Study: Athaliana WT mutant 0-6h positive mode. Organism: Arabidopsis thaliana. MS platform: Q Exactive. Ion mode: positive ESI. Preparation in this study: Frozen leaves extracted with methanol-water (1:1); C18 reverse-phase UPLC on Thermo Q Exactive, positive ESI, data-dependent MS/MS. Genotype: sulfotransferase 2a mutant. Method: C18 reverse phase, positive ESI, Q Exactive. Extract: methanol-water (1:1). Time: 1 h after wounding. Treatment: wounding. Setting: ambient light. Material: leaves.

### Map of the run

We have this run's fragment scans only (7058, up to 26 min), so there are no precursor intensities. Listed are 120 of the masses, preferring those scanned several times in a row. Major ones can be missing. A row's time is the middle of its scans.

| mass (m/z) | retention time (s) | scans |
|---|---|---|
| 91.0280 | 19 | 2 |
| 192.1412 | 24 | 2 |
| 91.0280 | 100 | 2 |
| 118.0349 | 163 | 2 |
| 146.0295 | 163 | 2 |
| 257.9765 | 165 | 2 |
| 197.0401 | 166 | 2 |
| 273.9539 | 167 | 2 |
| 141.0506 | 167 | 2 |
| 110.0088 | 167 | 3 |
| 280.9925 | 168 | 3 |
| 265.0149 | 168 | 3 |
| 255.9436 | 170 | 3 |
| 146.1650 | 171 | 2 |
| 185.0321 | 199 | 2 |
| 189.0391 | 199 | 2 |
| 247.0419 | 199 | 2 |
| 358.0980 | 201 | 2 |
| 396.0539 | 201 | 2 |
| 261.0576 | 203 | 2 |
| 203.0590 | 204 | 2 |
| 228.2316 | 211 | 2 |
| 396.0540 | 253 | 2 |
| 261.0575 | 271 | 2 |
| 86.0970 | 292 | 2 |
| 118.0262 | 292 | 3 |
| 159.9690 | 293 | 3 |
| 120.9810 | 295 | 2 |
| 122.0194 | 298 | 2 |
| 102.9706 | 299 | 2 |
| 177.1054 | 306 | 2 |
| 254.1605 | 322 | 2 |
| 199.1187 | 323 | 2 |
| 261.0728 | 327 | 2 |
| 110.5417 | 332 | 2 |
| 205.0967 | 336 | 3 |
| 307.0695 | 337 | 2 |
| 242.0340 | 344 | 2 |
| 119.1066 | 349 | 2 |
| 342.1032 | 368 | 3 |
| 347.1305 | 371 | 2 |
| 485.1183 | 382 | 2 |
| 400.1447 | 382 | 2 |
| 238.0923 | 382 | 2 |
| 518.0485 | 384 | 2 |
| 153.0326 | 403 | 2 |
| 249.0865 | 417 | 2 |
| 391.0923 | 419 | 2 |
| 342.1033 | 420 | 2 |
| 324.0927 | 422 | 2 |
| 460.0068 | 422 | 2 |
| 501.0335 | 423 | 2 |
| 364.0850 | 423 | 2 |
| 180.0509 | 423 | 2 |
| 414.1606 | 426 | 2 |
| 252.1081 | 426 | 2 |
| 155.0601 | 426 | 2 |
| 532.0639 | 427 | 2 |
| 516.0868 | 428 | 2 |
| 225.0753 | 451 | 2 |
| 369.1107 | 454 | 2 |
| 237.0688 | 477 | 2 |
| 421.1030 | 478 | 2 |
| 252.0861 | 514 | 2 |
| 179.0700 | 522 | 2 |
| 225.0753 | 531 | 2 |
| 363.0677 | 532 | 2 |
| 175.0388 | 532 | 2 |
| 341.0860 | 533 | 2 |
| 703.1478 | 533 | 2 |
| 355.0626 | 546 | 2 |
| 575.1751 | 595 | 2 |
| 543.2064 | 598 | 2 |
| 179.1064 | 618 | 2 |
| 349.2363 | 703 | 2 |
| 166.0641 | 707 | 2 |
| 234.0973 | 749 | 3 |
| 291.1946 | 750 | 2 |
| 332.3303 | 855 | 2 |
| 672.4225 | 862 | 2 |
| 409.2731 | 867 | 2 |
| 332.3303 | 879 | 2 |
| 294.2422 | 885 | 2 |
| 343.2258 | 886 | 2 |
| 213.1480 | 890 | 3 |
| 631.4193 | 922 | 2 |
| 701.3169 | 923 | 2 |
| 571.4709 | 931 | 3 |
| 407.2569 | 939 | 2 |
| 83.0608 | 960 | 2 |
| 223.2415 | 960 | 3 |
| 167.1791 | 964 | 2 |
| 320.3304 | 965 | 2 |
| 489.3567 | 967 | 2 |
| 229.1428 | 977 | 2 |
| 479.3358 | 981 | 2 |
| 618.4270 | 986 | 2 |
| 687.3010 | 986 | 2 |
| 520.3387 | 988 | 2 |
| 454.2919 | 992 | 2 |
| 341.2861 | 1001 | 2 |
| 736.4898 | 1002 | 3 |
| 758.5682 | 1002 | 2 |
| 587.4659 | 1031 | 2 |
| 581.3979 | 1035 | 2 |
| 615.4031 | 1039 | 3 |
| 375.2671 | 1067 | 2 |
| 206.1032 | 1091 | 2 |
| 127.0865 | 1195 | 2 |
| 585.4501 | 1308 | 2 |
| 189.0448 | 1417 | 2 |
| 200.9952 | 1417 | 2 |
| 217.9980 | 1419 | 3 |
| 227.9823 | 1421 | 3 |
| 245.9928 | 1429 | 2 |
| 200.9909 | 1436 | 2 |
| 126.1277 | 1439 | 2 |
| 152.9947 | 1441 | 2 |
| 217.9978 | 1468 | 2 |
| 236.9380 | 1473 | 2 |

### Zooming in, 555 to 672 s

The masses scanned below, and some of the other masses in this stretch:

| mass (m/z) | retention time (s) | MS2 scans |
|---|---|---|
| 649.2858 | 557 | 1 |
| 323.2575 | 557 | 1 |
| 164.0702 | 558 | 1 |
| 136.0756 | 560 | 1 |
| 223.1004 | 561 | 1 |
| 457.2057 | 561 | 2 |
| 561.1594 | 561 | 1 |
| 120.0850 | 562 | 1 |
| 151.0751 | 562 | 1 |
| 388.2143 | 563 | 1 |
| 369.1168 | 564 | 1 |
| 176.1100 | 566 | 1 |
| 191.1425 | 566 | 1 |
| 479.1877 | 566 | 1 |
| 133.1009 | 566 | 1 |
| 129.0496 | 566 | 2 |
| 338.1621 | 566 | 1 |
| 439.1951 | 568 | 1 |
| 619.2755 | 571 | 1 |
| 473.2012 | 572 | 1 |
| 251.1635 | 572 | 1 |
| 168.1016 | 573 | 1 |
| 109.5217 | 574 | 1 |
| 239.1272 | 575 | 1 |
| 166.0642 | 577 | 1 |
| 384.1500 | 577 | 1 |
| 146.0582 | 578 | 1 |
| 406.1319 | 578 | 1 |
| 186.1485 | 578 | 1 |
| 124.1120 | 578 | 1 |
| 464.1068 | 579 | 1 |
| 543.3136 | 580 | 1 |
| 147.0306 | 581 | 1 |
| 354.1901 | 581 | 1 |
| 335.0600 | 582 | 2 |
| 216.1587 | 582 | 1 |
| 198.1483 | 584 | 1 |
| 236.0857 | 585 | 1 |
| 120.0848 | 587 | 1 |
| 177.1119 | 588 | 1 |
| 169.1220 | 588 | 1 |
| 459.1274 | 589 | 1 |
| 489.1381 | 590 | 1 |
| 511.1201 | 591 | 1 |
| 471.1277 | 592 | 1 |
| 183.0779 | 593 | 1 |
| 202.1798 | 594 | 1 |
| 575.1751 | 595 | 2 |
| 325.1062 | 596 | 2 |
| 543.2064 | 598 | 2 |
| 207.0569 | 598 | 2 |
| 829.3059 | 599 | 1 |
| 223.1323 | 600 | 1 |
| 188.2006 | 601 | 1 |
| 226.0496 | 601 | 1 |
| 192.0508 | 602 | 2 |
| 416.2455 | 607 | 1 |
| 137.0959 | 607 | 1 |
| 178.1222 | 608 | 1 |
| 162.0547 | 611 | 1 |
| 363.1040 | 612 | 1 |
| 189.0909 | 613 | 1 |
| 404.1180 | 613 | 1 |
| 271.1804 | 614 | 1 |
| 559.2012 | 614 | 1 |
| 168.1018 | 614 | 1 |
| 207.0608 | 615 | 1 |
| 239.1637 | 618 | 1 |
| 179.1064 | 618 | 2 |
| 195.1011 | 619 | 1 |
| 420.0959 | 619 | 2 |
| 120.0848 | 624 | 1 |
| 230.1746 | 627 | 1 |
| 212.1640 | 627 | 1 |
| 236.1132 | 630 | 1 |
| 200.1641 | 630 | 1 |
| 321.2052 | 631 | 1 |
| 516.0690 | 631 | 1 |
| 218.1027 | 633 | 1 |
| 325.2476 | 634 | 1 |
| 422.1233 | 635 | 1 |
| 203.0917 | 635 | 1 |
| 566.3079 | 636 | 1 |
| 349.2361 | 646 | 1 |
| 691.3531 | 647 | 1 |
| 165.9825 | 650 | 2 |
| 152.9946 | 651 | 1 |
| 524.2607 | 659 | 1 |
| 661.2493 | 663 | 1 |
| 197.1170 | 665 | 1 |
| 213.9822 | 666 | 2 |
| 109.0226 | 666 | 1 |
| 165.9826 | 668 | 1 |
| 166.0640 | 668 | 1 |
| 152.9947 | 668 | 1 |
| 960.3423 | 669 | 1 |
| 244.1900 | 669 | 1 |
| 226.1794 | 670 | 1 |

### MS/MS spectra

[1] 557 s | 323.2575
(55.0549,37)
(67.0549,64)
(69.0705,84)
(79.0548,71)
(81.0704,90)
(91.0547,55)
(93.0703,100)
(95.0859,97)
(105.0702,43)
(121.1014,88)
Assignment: The ion is C20H35O3+.
Peak formulas, by exact mass:
- m/z 55.0549 C4H7+
- m/z 67.0549 C5H7+
- m/z 69.0705 C5H9+
- m/z 79.0548 C6H7+
- m/z 81.0704 C6H9+
- m/z 91.0547 C7H7+
- m/z 93.0703 C7H9+
- m/z 95.0859 C7H11+
- m/z 105.0702 C8H9+
- m/z 121.1014 C9H13+

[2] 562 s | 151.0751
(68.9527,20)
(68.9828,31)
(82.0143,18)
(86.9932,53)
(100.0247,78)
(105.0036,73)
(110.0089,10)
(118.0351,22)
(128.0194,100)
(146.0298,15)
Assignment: Best ion formula, uncertain: C9H11O2+. Some main peaks are unassigned, so the spectrum may be mixed.

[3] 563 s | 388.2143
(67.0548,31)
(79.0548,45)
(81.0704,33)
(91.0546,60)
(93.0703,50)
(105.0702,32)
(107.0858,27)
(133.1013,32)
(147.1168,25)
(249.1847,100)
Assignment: The ion is C19H34NO5S+.
Peak formulas, by exact mass:
- m/z 67.0548 C5H7+
- m/z 79.0548 C6H7+
- m/z 81.0704 C6H9+
- m/z 91.0546 C7H7+
- m/z 93.0703 C7H9+
- m/z 105.0702 C8H9+
- m/z 107.0858 C8H11+
- m/z 133.1013 C10H13+
- m/z 147.1168 C11H15+
- m/z 249.1847 C16H25O2+ (C3H9NO3S lost)

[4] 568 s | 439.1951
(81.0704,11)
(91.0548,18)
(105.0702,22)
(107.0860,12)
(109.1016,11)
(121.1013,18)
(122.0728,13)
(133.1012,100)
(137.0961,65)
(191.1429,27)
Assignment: The ion is C22H31O9+.
Peak formulas, by exact mass:
- m/z 81.0704 C6H9+
- m/z 91.0548 C7H7+
- m/z 105.0702 C8H9+
- m/z 107.0860 C8H11+
- m/z 109.1016 C8H13+
- m/z 121.1013 C9H13+
- m/z 122.0728 C8H10O+•
- m/z 133.1012 C10H13+
- m/z 137.0961 C9H13O+
- m/z 191.1429 C13H19O+

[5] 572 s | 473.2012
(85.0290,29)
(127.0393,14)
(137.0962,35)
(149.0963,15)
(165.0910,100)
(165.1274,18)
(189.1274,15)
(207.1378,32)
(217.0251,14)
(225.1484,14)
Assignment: Likely formula C22H32O11 ([M+H]+, ion C22H33O11+).
Peak formulas, by exact mass:
- m/z 85.0290 C4H5O2+
- m/z 127.0393 C6H7O3+
- m/z 137.0962 C9H13O+
- m/z 149.0963 C10H13O+
- m/z 165.0910 C10H13O2+
- m/z 165.1274 C11H17O+
- m/z 189.1274 C13H17O+
- m/z 207.1378 C13H19O2+
- m/z 225.1484 C13H21O3+

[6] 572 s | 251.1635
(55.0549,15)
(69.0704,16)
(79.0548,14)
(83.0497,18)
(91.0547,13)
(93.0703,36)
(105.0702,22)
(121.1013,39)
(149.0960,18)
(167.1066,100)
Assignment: The ion is C15H23O3+.
Peak formulas, by exact mass:
- m/z 55.0549 C4H7+ (C11H16O3 lost)
- m/z 69.0704 C5H9+ (C10H14O3 lost)
- m/z 79.0548 C6H7+ (C9H16O3 lost)
- m/z 83.0497 C5H7O+ (C10H16O2 lost)
- m/z 91.0547 C7H7+ (C8H16O3 lost)
- m/z 93.0703 C7H9+ (C8H14O3 lost)
- m/z 105.0702 C8H9+ (C7H14O3 lost)
- m/z 121.1013 C9H13+ (C6H10O3 lost)
- m/z 149.0960 C10H13O+ (C5H10O2 lost)
- m/z 167.1066 C10H15O2+ (C5H8O lost)

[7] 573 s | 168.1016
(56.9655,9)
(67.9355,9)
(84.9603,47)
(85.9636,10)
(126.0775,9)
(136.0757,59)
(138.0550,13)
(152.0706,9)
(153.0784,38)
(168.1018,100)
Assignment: The ion is C9H14NO2+.
Peak formulas, by exact mass:
- m/z 136.0757 C8H10NO+ (CH4O lost)
- m/z 138.0550 C7H8NO2+ (C2H6 lost)
- m/z 152.0706 C8H10NO2+ (CH4 lost)
- m/z 153.0784 C8H11NO2+•
- m/z 168.1018 C9H14NO2+ (precursor)

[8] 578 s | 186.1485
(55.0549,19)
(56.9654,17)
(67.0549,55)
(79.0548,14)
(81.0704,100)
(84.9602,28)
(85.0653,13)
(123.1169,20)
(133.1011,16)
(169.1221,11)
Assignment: The ion is C10H20NO2+.
Peak formulas, by exact mass:
- m/z 55.0549 C4H7+ (C6H13NO2 lost)
- m/z 67.0549 C5H7+ (C5H13NO2 lost)
- m/z 79.0548 C6H7+
- m/z 81.0704 C6H9+ (C4H11NO2 lost)
- m/z 85.0653 C5H9O+ (C5H11NO lost)
- m/z 123.1169 C9H15+ (CH5NO2 lost)
- m/z 133.1011 C10H13+ (2 H2O + NH3 lost)
- m/z 169.1221 C10H17O2+ (NH3 lost)

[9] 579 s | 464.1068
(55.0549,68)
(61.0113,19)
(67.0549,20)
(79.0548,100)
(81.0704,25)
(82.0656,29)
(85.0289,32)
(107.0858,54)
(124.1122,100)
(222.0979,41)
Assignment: Fragments with one fitting formula: 124.1122 C8H14N+, 107.0858 C8H11+, 85.0289 C4H5O2+, 82.0656 C5H8N+, 81.0704 C6H9+, 79.0548 C6H7+, 67.0549 C5H7+, 55.0549 C4H7+. Formula candidates: C22H23N3NaO3S2+ 0.13.

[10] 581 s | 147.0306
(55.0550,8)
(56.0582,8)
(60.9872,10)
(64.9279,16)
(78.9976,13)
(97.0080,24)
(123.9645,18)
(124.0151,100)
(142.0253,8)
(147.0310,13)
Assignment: Fragments with one fitting formula: 55.0550 C4H7+.

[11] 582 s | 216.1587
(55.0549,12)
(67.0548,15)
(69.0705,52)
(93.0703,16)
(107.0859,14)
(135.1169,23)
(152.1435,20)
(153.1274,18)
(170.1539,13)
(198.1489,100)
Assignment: Likely formula C11H21NO3 ([M+H]+, ion C11H22NO3+).
Possible structures for C11H21NO3 [M+H]+ (probability):
- 11-amino-11-oxoundecanoic acid, NC(=O)CCCCCCCCCC(=O)O (in silico) 0.12
- none of these 0.88
Peak formulas, by exact mass:
- m/z 55.0549 C4H7+ (C7H15NO3 lost)
- m/z 67.0548 C5H7+ (C6H15NO3 lost)
- m/z 69.0705 C5H9+ (C6H13NO3 lost)
- m/z 93.0703 C7H9+
- m/z 107.0859 C8H11+
- m/z 135.1169 C10H15+
- m/z 152.1435 C10H18N+ (CH2O2 + H2O lost)
- m/z 153.1274 C10H17O+ (CH5NO2 lost)
- m/z 170.1539 C10H20NO+ (CH2O2 lost)
- m/z 198.1489 C11H20NO2+ (H2O lost)

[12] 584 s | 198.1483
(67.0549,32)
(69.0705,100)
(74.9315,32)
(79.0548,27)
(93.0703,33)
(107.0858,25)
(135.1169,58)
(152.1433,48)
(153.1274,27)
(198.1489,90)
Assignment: Comes out with scan 11, and together they fit one molecule, C11H21NO3, as [M+H]+ there and [M+H-H2O]+ here. So this ion is probably C11H20NO2+.
Peak formulas, by exact mass:
- m/z 67.0549 C5H7+ (C6H13NO2 lost)
- m/z 69.0705 C5H9+ (C6H11NO2 lost)
- m/z 79.0548 C6H7+ (C5H13NO2 lost)
- m/z 93.0703 C7H9+ (C4H11NO2 lost)
- m/z 107.0858 C8H11+ (C3H9NO2 lost)
- m/z 135.1169 C10H15+ (CH5NO2 lost)
- m/z 152.1433 C10H18N+ (CH2O2 lost)
- m/z 153.1274 C10H17O+ (CH3NO lost)
- m/z 198.1489 C11H20NO2+ (precursor)

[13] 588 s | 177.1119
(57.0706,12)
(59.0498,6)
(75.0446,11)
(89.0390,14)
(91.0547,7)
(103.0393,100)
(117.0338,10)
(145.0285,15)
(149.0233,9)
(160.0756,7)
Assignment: Likely formula C8H16O4 ([M+H]+, ion C8H17O4+).
Possible structures for C8H16O4 [M+H]+ (probability):
- (2-butoxyethoxy)acetic acid, CCCCOCCOCC(=O)O 0.06
- Ethyl diethoxyacetate, CCOC(=O)C(OCC)OCC 0.04
- CC(CO)CC1OCC(O)CO1 (in silico) 0.04
- none of these 0.86
Peak formulas, by exact mass:
- m/z 57.0706 C4H9+ (C4H8O4 lost)
- m/z 59.0498 C3H7O+ (C5H10O3 lost)
- m/z 75.0446 C3H7O2+ (C5H10O2 lost)
- m/z 89.0390 C7H5+
- m/z 91.0547 C7H7+
- m/z 103.0393 C4H7O3+ (C4H10O lost)

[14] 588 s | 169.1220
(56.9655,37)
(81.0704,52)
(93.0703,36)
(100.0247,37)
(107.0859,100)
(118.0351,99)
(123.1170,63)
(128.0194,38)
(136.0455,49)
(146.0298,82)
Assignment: Likely formula C10H16O2 ([M+H]+, ion C10H17O2+). Some main peaks are unassigned, so the spectrum may be mixed.

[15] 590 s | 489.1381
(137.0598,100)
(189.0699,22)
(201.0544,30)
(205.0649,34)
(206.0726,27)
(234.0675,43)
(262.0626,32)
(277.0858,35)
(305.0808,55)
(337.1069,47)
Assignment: [M+H]+ of C24H24O11; a weak lead is COc1cc(C2Oc3c(OC)cc(C=CC(=O)OC(CC(=O)O)C(=O)O)cc3C2CO)ccc1O or something close to it. Class: 2-arylbenzofuran flavonoids.
Possible structures for C24H24O11 [M+H]+ (probability):
- COc1cc(C2Oc3c(OC)cc(C=CC(=O)OC(CC(=O)O)C(=O)O)cc3C2CO)ccc1O 0.41
- none of these 0.59
Peak formulas, by exact mass:
- m/z 137.0598 C8H9O2+
- m/z 189.0699 C15H9+
- m/z 201.0544 C12H9O3+
- m/z 205.0649 C15H9O+
- m/z 206.0726 C15H10O+•
- m/z 234.0675 C16H10O2+•
- m/z 262.0626 C17H10O3+•
- m/z 277.0858 C18H13O3+
- m/z 305.0808 C19H13O4+ (C5H12O7 lost)
- m/z 337.1069 C20H17O5+ (C4H8O6 lost)

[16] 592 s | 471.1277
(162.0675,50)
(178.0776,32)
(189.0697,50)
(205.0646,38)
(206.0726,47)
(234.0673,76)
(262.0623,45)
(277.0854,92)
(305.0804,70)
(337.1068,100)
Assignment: Elutes with scan 15, and together they fit one molecule, C24H24O11, as [M+H]+ there and [M+H-H2O]+ here. The ion is then C24H23O10+.
Peak formulas, by exact mass:
- m/z 162.0675 C10H10O2+•
- m/z 178.0776 C14H10+•
- m/z 189.0697 C15H9+
- m/z 205.0646 C15H9O+
- m/z 206.0726 C15H10O+•
- m/z 234.0673 C16H10O2+•
- m/z 262.0623 C17H10O3+•
- m/z 337.1068 C20H17O5+ (C4H6O5 lost)

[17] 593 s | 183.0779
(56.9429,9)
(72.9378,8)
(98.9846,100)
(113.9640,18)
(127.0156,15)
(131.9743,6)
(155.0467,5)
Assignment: Best structure, with high confidence: Triethyl phosphate, CCOP(=O)(OCC)OCC (C6H15O4P, [M+H]+). Class: Organic phosphoric acids and derivatives.
Possible structures for C6H15O4P [M+H]+ (probability):
- Triethyl phosphate, CCOP(=O)(OCC)OCC 0.96
- none of these 0.04
Peak formulas, by exact mass:
- m/z 98.9846 H4O4P+ (C6H12 lost)
- m/z 127.0156 C2H8O4P+ (C4H8 lost)
- m/z 155.0467 C4H12O4P+ (C2H4 lost)

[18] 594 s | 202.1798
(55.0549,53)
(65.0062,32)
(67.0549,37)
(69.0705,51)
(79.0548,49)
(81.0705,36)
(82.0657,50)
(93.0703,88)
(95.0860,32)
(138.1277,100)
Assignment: The ion is C11H24NO2+.
Peak formulas, by exact mass:
- m/z 55.0549 C4H7+ (C7H17NO2 lost)
- m/z 67.0549 C5H7+
- m/z 69.0705 C5H9+ (C6H15NO2 lost)
- m/z 79.0548 C6H7+
- m/z 81.0705 C6H9+
- m/z 82.0657 C5H8N+
- m/z 93.0703 C7H9+
- m/z 95.0860 C7H11+
- m/z 138.1277 C9H16N+

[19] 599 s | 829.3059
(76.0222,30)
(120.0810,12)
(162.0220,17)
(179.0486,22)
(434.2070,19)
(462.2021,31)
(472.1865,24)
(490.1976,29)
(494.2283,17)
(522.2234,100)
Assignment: Fragments with one fitting formula: 120.0810 C8H10N+.

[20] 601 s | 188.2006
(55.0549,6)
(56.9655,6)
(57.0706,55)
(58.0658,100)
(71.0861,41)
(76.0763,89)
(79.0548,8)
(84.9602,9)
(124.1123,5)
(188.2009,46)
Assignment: Likely formula C11H25NO ([M+H]+, ion C11H26NO+).
Peak formulas, by exact mass:
- m/z 55.0549 C4H7+
- m/z 57.0706 C4H9+ (C7H17NO lost)
- m/z 58.0658 C3H8N+ (C8H18O lost)
- m/z 71.0861 C5H11+ (C6H15NO lost)
- m/z 76.0763 C3H10NO+ (C8H16 lost)
- m/z 188.2009 C11H26NO+ (precursor)

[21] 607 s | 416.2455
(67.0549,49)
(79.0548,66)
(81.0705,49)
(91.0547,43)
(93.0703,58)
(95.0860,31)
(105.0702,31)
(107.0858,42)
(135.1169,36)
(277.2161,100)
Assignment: The ion is C21H38NO5S+.
Peak formulas, by exact mass:
- m/z 67.0549 C5H7+
- m/z 79.0548 C6H7+
- m/z 81.0705 C6H9+
- m/z 91.0547 C7H7+
- m/z 93.0703 C7H9+
- m/z 95.0860 C7H11+
- m/z 105.0702 C8H9+
- m/z 107.0858 C8H11+
- m/z 135.1169 C10H15+
- m/z 277.2161 C18H29O2+ (C3H9NO3S lost)

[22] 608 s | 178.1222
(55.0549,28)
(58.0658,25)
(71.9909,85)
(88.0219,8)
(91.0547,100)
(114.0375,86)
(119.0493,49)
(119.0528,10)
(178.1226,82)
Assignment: Likely formula C11H16NO ([M]+, ion C11H16NO+).
Possible structures for C11H16NO [M]+ (probability):
- trimethyl(phenacyl)azanium, C[N+](C)(C)CC(=O)c1ccccc1 0.24
- trimethyl-(2-oxo-1-phenylethyl)azanium, C[N+](C)(C)C(C=O)c1ccccc1 0.06
- none of these 0.70
Peak formulas, by exact mass:
- m/z 55.0549 C4H7+ (C7H9NO lost)
- m/z 58.0658 C3H8N+ (C8H8O lost)
- m/z 91.0547 C7H7+ (C4H9NO lost)
- m/z 119.0493 C8H7O+ (C3H9N lost)
- m/z 178.1226 C11H16NO+ (precursor)

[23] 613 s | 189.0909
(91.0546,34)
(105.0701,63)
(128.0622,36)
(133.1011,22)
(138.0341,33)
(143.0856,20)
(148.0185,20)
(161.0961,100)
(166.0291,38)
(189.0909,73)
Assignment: The ion is C12H13O2+.
Peak formulas, by exact mass:
- m/z 91.0546 C7H7+ (C5H6O2 lost)
- m/z 105.0701 C8H9+ (C4H4O2 lost)
- m/z 128.0622 C10H8+•
- m/z 133.1011 C10H13+ (C2O2 lost)
- m/z 143.0856 C11H11+ (CH2O2 lost)
- m/z 161.0961 C11H13O+ (CO lost)
- m/z 189.0909 C12H13O2+ (precursor)

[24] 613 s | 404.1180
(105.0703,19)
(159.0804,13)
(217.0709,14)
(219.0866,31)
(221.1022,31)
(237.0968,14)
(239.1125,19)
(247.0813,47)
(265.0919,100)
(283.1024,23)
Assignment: Formula only (level 4): ion C16H22NO11+; adduct uncertain.
Peak formulas, by exact mass:
- m/z 105.0703 C8H9+
- m/z 159.0804 C11H11O+
- m/z 217.0709 C9H13O6+ (C7H9NO5 lost)
- m/z 219.0866 C9H15O6+ (C7H7NO5 lost)
- m/z 221.1022 C9H17O6+ (C7H5NO5 lost)
- m/z 237.0968 C9H17O7+ (C7H5NO4 lost)
- m/z 247.0813 C10H15O7+ (C6H7NO4 lost)
- m/z 265.0919 C10H17O8+ (C6H5NO3 lost)
- m/z 283.1024 C10H19O9+ (C6H3NO2 lost)

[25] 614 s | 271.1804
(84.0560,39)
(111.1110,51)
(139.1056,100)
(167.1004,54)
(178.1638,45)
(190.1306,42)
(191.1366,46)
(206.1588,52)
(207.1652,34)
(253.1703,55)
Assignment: Precursor loses H2O to 253.1703, CH2O2 + H2O to 207.1652.

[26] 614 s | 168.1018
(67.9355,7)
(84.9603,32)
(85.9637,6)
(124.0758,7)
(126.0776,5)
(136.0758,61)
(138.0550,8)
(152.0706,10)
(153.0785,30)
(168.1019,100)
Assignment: The ion is C9H14NO2+.
Peak formulas, by exact mass:
- m/z 124.0758 C7H10NO+ (C2H4O lost)
- m/z 136.0758 C8H10NO+ (CH4O lost)
- m/z 138.0550 C7H8NO2+ (C2H6 lost)
- m/z 152.0706 C8H10NO2+ (CH4 lost)
- m/z 153.0785 C8H11NO2+•
- m/z 168.1019 C9H14NO2+ (precursor)

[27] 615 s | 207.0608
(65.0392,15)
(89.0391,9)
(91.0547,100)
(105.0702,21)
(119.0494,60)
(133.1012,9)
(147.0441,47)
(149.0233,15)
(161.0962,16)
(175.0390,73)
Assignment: Fragments with one fitting formula: 105.0702 C8H9+, 91.0547 C7H7+, 89.0391 C7H5+, 65.0392 C5H5+. Possible markers: 91.0547 (benzyl or tropylium).

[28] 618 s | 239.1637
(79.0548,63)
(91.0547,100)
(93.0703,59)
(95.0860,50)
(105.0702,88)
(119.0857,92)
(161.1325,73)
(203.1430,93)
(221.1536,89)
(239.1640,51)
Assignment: The ion is C14H23O3+.
Peak formulas, by exact mass:
- m/z 79.0548 C6H7+ (C8H16O3 lost)
- m/z 91.0547 C7H7+ (C7H16O3 lost)
- m/z 93.0703 C7H9+ (C7H14O3 lost)
- m/z 95.0860 C7H11+ (C7H12O3 lost)
- m/z 105.0702 C8H9+ (C6H14O3 lost)
- m/z 119.0857 C9H11+ (C5H12O3 lost)
- m/z 161.1325 C12H17+ (C2H6O3 lost)
- m/z 203.1430 C14H19O+ (2 H2O lost)
- m/z 221.1536 C14H21O2+ (H2O lost)
- m/z 239.1640 C14H23O3+ (precursor)

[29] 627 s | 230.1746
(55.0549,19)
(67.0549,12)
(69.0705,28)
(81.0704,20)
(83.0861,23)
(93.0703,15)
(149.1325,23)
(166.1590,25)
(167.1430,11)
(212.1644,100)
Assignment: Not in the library, but it fragments like Dodecanedioic acid (O=C(O)CCCCCCCCCCC(=O)O) offset by -0.9840 = +HN -O. So [M+H]+ of C12H23NO3. The link is tentative.
Peak formulas, by exact mass:
- m/z 55.0549 C4H7+ (C8H17NO3 lost)
- m/z 67.0549 C5H7+ (C7H17NO3 lost)
- m/z 69.0705 C5H9+ (C7H15NO3 lost)
- m/z 81.0704 C6H9+ (C6H15NO3 lost)
- m/z 83.0861 C6H11+ (C6H13NO3 lost)
- m/z 93.0703 C7H9+
- m/z 149.1325 C11H17+
- m/z 166.1590 C11H20N+ (CH2O2 + H2O lost)
- m/z 167.1430 C11H19O+ (CH5NO2 lost)
- m/z 212.1644 C12H22NO2+ (H2O lost)

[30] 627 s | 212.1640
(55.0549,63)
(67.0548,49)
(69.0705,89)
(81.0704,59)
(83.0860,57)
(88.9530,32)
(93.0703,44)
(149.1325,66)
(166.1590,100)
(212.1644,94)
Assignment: Appears at about the same time as scan 29, and the two masses fit one molecule, C12H23NO3, as [M+H]+ there and [M+H-H2O]+ here. That would make the ion C12H22NO2+.
Peak formulas, by exact mass:
- m/z 55.0549 C4H7+ (C8H15NO2 lost)
- m/z 67.0548 C5H7+ (C7H15NO2 lost)
- m/z 69.0705 C5H9+ (C7H13NO2 lost)
- m/z 81.0704 C6H9+ (C6H13NO2 lost)
- m/z 83.0860 C6H11+ (C6H11NO2 lost)
- m/z 93.0703 C7H9+ (C5H13NO2 lost)
- m/z 149.1325 C11H17+ (CH5NO2 lost)
- m/z 166.1590 C11H20N+ (CH2O2 lost)
- m/z 212.1644 C12H22NO2+ (precursor)

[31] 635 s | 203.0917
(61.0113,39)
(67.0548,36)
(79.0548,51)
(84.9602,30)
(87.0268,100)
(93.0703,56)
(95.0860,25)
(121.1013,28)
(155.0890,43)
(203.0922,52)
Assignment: Precursor loses CH4S to 155.0890. Formula candidates: C10H19S2+ 0.55. Assuming C10H19S2+: assigned product ions: 155.0890 C9H15S+, 121.1013 C9H13+, 95.0860 C7H11+, 93.0703 C7H9+, 87.0268 C4H7S+, 79.0548 C6H7+, 67.0548 C5H7+, 61.0113 C2H5S+.

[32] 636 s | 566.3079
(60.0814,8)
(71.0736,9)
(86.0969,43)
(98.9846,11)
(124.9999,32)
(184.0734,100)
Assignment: Formula candidates: C26H49NO10P+ 0.53; C31H45NNaO7+ 0.33. Assuming C26H49NO10P+: fragments: 184.0734 C5H15NO4P+, 124.9999 C2H6O4P+, 98.9846 H4O4P+, 86.0969 C5H12N+, 60.0814 C3H10N+.

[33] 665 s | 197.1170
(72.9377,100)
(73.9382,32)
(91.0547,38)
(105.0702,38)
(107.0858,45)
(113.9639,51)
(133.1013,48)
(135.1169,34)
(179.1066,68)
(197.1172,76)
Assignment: Likely formula C11H16O3 ([M+H]+, ion C11H17O3+).
Possible structures for C11H16O3 [M+H]+ (probability):
- Loliolide, CC1(C)CC(O)CC2(C)OC(=O)C=C12 0.21
- 2-hydroxy-8-methyl-10-oxatricyclo[5.4.0.04,8]undecan-9-one, CC12C(=O)OCC3C(O)CC1CCC32 0.08
- 8-hydroxy-5,5-dimethyl-4-oxatricyclo[5.2.1.02,6]decan-3-one, CC1(C)OC(=O)C2C3CC(O)C(C3)C21 0.07
- 1-hydroxy-8-methyl-4-oxatricyclo[4.3.1.13,8]undecan-5-one, CC12CC3CC(O)(CC(C1)C(=O)O3)C2 0.03
- none of these 0.61
Peak formulas, by exact mass:
- m/z 91.0547 C7H7+ (C4H10O3 lost)
- m/z 105.0702 C8H9+ (C3H8O3 lost)
- m/z 107.0858 C8H11+ (C3H6O3 lost)
- m/z 133.1013 C10H13+ (CH2O2 + H2O lost)
- m/z 135.1169 C10H15+ (CH2O3 lost)
- m/z 179.1066 C11H15O2+ (H2O lost)
- m/z 197.1172 C11H17O3+ (precursor)

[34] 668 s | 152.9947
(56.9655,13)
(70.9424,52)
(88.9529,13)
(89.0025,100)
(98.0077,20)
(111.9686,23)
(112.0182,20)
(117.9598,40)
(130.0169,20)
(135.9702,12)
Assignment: No annotation.

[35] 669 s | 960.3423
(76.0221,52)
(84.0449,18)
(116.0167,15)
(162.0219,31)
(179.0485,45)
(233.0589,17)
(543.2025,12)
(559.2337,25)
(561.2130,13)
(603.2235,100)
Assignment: Fragments with one fitting formula: 84.0449 C4H6NO+. Possible markers: 84.0449 (glutamate or glutamine fragment).

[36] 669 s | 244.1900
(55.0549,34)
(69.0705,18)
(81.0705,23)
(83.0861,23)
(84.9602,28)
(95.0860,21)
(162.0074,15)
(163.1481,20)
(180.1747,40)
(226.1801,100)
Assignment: Likely formula C13H25NO3 ([M+H]+, ion C13H26NO3+). Class: Fatty Acyls.
Possible structures for C13H25NO3 [M+H]+ (probability):
- 13-amino-13-oxotridecanoic acid, NC(=O)CCCCCCCCCCCC(=O)O (in silico) 0.21
- none of these 0.79
Peak formulas, by exact mass:
- m/z 55.0549 C4H7+ (C9H19NO3 lost)
- m/z 69.0705 C5H9+ (C8H17NO3 lost)
- m/z 81.0705 C6H9+ (C7H17NO3 lost)
- m/z 83.0861 C6H11+ (C7H15NO3 lost)
- m/z 95.0860 C7H11+ (C6H15NO3 lost)
- m/z 163.1481 C12H19+
- m/z 180.1747 C12H22N+ (CH2O2 + H2O lost)
- m/z 226.1801 C13H24NO2+ (H2O lost)

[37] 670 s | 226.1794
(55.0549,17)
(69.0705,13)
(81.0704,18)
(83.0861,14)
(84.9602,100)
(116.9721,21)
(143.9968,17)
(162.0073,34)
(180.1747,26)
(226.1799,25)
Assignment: Appears at about the same time as scan 36, and the two masses fit one molecule, C13H25NO3, as [M+H]+ there and [M+H-H2O]+ here. So this ion is probably C13H24NO2+.

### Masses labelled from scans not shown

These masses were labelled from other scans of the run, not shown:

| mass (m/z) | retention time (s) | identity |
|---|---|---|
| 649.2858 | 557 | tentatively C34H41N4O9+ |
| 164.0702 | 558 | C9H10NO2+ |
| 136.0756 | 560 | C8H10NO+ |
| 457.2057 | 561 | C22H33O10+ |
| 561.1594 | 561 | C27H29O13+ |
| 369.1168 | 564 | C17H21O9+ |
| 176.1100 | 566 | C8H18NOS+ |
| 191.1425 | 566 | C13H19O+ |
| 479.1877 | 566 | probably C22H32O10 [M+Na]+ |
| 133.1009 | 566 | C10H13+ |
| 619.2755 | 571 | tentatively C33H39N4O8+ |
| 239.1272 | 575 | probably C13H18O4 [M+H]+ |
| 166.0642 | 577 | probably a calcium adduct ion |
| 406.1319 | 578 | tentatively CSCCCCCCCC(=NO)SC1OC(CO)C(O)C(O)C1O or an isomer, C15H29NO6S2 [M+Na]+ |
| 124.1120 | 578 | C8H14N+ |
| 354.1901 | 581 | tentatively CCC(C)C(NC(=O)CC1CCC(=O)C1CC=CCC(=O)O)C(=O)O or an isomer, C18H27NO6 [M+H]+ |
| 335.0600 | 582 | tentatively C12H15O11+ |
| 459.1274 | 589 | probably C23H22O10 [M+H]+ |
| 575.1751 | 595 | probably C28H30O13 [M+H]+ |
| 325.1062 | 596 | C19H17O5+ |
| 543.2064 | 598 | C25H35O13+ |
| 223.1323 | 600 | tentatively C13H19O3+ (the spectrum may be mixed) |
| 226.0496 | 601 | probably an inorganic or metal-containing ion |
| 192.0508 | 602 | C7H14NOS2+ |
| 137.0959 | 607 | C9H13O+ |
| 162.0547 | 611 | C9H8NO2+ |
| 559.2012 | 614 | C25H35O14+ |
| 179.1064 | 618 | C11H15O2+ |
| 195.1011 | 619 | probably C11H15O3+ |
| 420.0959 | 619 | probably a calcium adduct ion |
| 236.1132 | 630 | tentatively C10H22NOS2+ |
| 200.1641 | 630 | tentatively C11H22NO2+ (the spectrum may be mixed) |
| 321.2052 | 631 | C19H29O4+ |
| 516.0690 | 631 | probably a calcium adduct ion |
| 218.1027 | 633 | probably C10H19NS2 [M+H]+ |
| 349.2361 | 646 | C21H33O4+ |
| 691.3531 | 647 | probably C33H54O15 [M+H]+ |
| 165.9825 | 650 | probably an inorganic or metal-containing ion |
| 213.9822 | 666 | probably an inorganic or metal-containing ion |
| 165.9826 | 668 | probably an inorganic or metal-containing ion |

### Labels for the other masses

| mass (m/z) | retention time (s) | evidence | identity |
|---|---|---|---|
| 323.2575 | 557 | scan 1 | C20H35O3+ |
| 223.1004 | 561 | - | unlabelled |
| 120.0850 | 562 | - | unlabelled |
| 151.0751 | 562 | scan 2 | tentatively C9H11O2+ (the spectrum may be mixed) |
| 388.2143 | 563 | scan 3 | C19H34NO5S+ |
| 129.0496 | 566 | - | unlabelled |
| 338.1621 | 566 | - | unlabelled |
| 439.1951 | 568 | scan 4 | C22H31O9+ |
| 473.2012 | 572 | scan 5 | probably C22H32O11 [M+H]+ |
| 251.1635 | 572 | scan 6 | C15H23O3+ |
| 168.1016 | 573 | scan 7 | C9H14NO2+ |
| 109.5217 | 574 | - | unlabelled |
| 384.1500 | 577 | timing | probably [M+H]+ of the molecule that gives 406.1319 (tentatively CSCCCCCCCC(=NO)SC1OC(CO)C(O)C(O)C1O or an isomer) |
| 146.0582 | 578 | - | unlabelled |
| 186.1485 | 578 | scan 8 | C10H20NO2+ |
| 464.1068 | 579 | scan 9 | unlabelled |
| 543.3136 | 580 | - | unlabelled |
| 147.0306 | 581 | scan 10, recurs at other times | unlabelled (perhaps background, or a peak's tail) |
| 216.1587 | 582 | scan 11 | probably C11H21NO3 [M+H]+ |
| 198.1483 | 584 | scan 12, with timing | probably [M+H-H2O]+ of the molecule that gives 216.1587 (C11H21NO3) |
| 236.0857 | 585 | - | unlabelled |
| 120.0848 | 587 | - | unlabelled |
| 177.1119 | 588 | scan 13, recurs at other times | probably C8H16O4 [M+H]+ (perhaps background, or a peak's tail) |
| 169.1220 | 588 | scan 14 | probably C10H16O2 [M+H]+ (the spectrum may be mixed) |
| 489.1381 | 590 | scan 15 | tentatively COc1cc(C2Oc3c(OC)cc(C=CC(=O)OC(CC(=O)O)C(=O)O)cc3C2CO)ccc1O or an isomer, C24H24O11 [M+H]+ |
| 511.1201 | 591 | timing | probably [M+Na]+ of the molecule that gives 489.1381 (C24H24O11) |
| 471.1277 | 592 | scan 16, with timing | probably [M+H-H2O]+ of the molecule that gives 489.1381 (C24H24O11) |
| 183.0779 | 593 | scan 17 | Triethyl phosphate, C6H15O4P [M+H]+, usually a lab contaminant |
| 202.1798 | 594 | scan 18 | C11H24NO2+ |
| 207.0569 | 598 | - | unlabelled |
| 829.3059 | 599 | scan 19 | unlabelled |
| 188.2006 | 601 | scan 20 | probably C11H25NO [M+H]+ |
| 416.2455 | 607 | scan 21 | C21H38NO5S+ |
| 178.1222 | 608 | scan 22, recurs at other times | probably C11H16NO [M]+ (perhaps background, or a peak's tail) |
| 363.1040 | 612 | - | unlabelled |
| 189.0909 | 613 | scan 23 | C12H13O2+ |
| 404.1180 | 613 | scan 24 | C16H22NO11+ |
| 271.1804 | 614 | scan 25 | unlabelled |
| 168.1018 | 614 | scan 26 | C9H14NO2+ |
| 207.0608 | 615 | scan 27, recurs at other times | unlabelled (perhaps background, or a peak's tail) |
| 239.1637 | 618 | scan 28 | C14H23O3+ |
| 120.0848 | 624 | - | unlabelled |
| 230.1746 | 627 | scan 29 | probably C12H23NO3 [M+H]+ |
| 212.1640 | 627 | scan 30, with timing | probably [M+H-H2O]+ of the molecule that gives 230.1746 (C12H23NO3) |
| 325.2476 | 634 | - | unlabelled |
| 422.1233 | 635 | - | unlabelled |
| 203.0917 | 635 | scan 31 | unlabelled |
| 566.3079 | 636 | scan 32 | unlabelled |
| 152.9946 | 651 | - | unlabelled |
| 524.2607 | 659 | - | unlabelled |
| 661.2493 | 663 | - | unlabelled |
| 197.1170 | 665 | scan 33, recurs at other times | probably C11H16O3 [M+H]+ (perhaps background, or a peak's tail) |
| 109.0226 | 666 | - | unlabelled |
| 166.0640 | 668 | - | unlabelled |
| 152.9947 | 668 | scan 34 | unlabelled |
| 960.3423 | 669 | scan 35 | unlabelled |
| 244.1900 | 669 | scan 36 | probably C13H25NO3 [M+H]+ |
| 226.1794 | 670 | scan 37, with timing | probably [M+H-H2O]+ of the molecule that gives 244.1900 (C13H25NO3) |

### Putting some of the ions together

- At 578 s, 2 masses probably come from one molecule, tentatively CSCCCCCCCC(=NO)SC1OC(CO)C(O)C(O)C1O or an isomer (C15H29NO6S2): 406.1319 [M+Na]+ and 384.1500 [M+H]+.
- At 582 s, 2 masses probably come from one molecule, C11H21NO3: 216.1587 [M+H]+ and 198.1483 [M+H-H2O]+.
- At 590 s, 3 masses probably come from one molecule, tentatively COc1cc(C2Oc3c(OC)cc(C=CC(=O)OC(CC(=O)O)C(=O)O)cc3C2CO)ccc1O or an isomer (C24H24O11): 489.1381 [M+H]+, 511.1201 [M+Na]+ and 471.1277 [M+H-H2O]+.
- At 627 s, 2 masses probably come from one molecule, C12H23NO3: 230.1746 [M+H]+ and 212.1640 [M+H-H2O]+.
- At 669 s, 2 masses probably come from one molecule, C13H25NO3: 244.1900 [M+H]+ and 226.1794 [M+H-H2O]+.